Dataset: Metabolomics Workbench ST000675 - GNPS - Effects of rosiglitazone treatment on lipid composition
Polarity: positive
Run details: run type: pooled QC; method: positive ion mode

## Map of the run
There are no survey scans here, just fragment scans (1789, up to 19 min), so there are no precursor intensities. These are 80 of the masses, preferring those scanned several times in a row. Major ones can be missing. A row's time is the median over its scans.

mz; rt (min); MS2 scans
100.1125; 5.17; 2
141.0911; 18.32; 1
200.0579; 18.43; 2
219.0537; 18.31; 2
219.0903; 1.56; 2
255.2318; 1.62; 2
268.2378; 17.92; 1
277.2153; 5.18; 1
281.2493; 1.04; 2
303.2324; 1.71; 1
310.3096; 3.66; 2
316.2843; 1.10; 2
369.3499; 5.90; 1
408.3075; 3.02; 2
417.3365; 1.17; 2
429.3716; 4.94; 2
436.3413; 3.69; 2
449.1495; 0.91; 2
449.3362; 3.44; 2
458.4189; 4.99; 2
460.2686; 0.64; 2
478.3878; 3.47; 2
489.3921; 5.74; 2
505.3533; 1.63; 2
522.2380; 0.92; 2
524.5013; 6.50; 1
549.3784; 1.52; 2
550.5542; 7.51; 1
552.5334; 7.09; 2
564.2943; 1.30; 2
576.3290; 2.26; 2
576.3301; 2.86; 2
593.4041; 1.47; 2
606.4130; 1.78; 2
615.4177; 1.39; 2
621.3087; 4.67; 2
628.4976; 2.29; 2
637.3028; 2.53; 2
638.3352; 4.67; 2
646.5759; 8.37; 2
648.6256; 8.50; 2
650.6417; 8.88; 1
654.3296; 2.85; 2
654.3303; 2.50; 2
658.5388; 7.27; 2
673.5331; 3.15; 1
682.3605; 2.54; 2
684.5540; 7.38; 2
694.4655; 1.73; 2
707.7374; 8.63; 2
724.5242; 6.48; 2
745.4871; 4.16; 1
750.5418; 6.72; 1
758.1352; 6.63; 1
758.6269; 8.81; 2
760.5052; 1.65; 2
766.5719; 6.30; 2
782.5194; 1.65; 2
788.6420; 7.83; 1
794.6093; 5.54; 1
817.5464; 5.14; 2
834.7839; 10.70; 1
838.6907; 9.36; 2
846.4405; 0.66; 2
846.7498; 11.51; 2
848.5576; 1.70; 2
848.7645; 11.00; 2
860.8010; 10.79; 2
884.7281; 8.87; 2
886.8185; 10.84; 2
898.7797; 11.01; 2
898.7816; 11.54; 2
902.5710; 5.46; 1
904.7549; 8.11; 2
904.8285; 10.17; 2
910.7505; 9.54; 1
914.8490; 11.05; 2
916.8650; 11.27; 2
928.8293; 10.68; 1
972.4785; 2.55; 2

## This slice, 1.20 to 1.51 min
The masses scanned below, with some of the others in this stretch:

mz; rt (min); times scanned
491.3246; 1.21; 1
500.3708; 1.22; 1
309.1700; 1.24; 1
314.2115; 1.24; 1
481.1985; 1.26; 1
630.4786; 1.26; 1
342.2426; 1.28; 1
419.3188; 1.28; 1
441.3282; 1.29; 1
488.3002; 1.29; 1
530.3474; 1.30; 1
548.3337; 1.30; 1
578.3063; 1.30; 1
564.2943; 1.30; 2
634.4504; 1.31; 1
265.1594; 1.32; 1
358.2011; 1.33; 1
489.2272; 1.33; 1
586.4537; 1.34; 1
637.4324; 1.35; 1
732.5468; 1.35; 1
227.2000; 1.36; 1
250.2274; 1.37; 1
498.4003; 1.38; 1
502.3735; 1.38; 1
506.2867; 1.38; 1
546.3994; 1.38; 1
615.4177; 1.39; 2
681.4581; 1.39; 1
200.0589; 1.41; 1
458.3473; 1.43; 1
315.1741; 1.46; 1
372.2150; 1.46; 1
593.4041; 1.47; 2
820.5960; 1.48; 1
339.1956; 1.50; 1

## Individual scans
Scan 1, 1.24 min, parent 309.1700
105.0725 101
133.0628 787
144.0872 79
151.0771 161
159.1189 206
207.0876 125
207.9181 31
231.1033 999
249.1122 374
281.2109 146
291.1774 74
Ion formula probably C17H25O5+. A better scan would help confirm this.

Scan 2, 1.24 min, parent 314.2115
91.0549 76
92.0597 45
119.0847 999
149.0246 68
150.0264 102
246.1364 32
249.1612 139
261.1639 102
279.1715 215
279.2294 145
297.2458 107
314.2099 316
By mass alone: 119.0847 C9H11+, 91.0549 C7H7+. Tentative formulas, best first: C20H28NO2+ 0.31.

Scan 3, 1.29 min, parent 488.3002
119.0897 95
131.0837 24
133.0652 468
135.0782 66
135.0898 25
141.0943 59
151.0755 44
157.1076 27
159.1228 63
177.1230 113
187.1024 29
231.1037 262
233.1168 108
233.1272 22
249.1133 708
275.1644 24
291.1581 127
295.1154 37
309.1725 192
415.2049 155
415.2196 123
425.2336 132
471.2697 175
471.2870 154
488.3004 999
Ion formula probably C28H42NO6+.
Annotated peaks:
  488.3004 C28H42NO6+ (precursor)
  425.2336 C26H33O5+
  309.1725 C20H23NO2+•
  291.1581 C17H23O4+
  249.1133 C14H17O4+
  233.1168 C14H17O3+
  231.1037 C17H13N+•
  151.0755 C9H11O2+
  133.0652 C9H9O+

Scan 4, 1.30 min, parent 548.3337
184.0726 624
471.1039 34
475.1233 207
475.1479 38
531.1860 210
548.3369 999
Ion formula probably C27H51NO8P+. A better scan would help confirm this.
Annotated peaks:
  548.3369 C27H51NO8P+ (precursor)
  184.0726 C5H15NO4P+

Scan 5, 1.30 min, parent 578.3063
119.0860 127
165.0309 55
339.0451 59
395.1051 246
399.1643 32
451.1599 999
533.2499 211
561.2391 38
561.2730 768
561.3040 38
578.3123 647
Precursor loses C2H7N to 533.2499. By mass alone: 119.0860 C9H11+. Tentative formulas, best first: C27H49NO10P+ 0.15.

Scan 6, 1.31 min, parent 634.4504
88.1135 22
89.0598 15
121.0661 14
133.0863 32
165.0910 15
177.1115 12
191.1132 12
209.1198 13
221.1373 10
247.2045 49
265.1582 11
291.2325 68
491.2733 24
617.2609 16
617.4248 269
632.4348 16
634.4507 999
Tentatively Nonoxynol-9, CCCCCCCCCc1ccc(OCCOCCOCCOCCOCCOCCOCCOCCOCCO)cc1 (C33H60O10, [M+NH4]+).
Annotated peaks:
  634.4507 C33H64NO10+ (precursor)
  617.4248 C33H61O10+ (NH3 lost)
  291.2325 C19H31O2+
  247.2045 C17H27O+
  177.1115 C8H17O4+
  165.0910 C10H13O2+
  133.0863 C6H13O3+
  89.0598 C4H9O2+
Chance of each structure for C33H60O10 [M+NH4]+:
  Nonoxynol-9, CCCCCCCCCc1ccc(OCCOCCOCCOCCOCCOCCOCCOCCOCCO)cc1 (63%)
  CCC(C)CCC(CC)c1ccc(OCCOCCOCCOCCOCCOCCOCCOCCOCCO)cc1 (7%)
  CCC(C)CC(C)(CC)c1ccc(OCCOCCOCCOCCOCCOCCOCCOCCOCCO)cc1 (6%)
  CCCCCCC(C)(C)c1ccc(OCCOCCOCCOCCOCCOCCOCCOCCOCCO)cc1 (4%)
  other (20%)

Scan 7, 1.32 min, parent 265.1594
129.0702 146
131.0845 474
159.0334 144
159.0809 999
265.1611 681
By mass alone: 129.0702 C10H9+. Tentative formulas, best first: C16H25OS+ 0.20.

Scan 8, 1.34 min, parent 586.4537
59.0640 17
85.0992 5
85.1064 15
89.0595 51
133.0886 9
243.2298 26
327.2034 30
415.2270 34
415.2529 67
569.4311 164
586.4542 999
Ion formula C29H64NO10+; adduct and structure open. A better scan would help confirm this.

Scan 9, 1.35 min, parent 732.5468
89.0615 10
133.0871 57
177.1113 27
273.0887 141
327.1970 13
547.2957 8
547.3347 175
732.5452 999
Ion formula probably C36H78NO13+. The call may need more than this one scan.
Annotated peaks:
  732.5452 C36H78NO13+ (precursor)
  547.3347 C24H51O13+
  327.1970 C21H27O3+
  177.1113 C8H17O4+
Chance of each structure for C36H74O13 [M+NH4]+:
  CCCCCCCCCCCCOCCOCCOCCOCCOCCOCCOCCOCCOCCOCCOCCOCCO (21%)
  other (79%)

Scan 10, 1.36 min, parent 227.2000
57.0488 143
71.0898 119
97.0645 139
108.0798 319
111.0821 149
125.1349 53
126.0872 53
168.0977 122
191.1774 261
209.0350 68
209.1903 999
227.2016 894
Ion C14H27O2+, likely [M+H]+ of C14H26O2; structure open.
Annotated peaks:
  227.2016 C14H27O2+ (precursor)
  209.1903 C14H25O+ (H2O lost)
  97.0645 C6H9O+
Chance of each structure for C14H26O2 [M+H]+:
  10-pentyloxecan-2-one, CCCCCC1CCCCCCCC(=O)O1 (16%)
  9-hexyloxonan-2-one, CCCCCCC1CCCCCCC(=O)O1 (12%)
  5-(5-methylnonyl)oxolan-2-one, CCCCC(C)CCCCC1CCC(=O)O1 (7%)
  12-propyl-oxacyclododecan-2-one, CCCC1CCCCCCCCCC(=O)O1 (3%)
  other (62%)

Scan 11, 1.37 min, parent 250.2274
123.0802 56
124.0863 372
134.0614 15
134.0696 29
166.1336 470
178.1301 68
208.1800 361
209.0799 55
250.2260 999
Ion C15H28N3+, likely [M+H]+ of C15H27N3; structure open.
Annotated peaks:
  250.2260 C15H28N3+ (precursor)
  208.1800 C12H22N3+ (C3H6 lost)
  166.1336 C9H16N3+ (C6H12 lost)
  124.0863 C6H10N3+

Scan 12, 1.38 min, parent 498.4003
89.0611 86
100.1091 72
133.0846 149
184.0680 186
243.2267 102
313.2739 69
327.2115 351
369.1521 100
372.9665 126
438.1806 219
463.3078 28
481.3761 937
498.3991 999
Ion formula probably C25H56NO8+. A better scan would help confirm this.

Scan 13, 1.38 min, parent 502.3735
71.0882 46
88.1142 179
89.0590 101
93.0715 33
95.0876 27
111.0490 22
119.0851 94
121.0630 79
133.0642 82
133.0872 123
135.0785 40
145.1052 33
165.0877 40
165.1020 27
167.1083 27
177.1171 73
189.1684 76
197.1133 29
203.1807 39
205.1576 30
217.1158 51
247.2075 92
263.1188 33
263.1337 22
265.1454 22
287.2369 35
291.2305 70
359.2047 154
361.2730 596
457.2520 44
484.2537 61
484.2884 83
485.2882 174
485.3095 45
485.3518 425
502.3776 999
By mass alone: 119.0851 C9H11+, 89.0590 C4H9O2+. Commonly read as 89.0590 (polyethylene glycol unit), though other structures fit.

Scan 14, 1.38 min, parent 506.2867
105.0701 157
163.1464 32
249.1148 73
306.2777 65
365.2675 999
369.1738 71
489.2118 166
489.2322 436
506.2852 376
Ion formula probably C24H45NO8P+.
Annotated peaks:
  506.2852 C24H45NO8P+ (precursor)
  365.2675 C22H37O4+
  306.2777 C20H36NO+
  105.0701 C8H9+

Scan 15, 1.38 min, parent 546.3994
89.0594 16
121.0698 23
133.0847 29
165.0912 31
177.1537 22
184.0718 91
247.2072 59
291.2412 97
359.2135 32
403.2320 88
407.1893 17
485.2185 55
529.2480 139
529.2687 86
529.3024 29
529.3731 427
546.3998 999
Ion formula C29H56NO8+; adduct and structure open. A better scan would help confirm this.
Annotated peaks:
  546.3998 C29H56NO8+ (precursor)
  529.3731 C29H53O8+ (NH3 lost)
  403.2320 C20H35O8+
  165.0912 C10H13O2+

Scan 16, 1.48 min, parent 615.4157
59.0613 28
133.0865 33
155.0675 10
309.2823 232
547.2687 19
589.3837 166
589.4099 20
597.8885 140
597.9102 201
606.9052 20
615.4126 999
By mass alone: 133.0865 C6H13O3+, 59.0613 C2H7N2+.

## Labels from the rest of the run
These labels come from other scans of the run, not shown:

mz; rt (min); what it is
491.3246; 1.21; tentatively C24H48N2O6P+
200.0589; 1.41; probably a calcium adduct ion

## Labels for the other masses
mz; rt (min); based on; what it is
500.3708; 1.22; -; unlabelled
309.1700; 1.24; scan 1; tentatively C17H25O5+
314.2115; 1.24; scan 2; unlabelled
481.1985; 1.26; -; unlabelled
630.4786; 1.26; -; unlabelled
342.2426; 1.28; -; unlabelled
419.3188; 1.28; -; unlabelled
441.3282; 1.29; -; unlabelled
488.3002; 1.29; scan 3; tentatively C28H42NO6+
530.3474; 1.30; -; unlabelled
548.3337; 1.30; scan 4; tentatively C27H51NO8P+
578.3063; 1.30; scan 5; unlabelled
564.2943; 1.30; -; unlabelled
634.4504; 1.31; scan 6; tentatively Nonoxynol-9, C33H60O10 [M+NH4]+, usually a lab contaminant
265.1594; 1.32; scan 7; unlabelled
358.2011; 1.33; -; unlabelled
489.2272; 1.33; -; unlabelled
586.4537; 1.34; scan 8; probably C29H64NO10+
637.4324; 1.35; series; likely a PEG-type polymer or detergent, in a series with steps of C2H4O
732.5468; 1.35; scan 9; tentatively C36H78NO13+
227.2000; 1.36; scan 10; probably C14H26O2 [M+H]+
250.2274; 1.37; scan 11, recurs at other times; probably C15H27N3 [M+H]+ (perhaps background, or a peak's tail)
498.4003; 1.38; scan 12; tentatively C25H56NO8+
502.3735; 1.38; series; likely a PEG-type polymer or detergent, in a series with steps of C2H4O
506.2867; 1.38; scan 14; tentatively C24H45NO8P+
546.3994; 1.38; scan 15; probably C29H56NO8+, in a PEG-type series, so probably a contaminant
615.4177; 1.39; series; likely a PEG-type polymer or detergent, in a series with steps of C2H4O
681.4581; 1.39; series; likely a PEG-type polymer or detergent, in a series with steps of C2H4O
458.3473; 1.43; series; likely a PEG-type polymer or detergent, in a series with steps of C2H4O
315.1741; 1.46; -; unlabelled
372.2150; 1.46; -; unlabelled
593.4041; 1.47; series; likely a PEG-type polymer or detergent, in a series with steps of C2H4O
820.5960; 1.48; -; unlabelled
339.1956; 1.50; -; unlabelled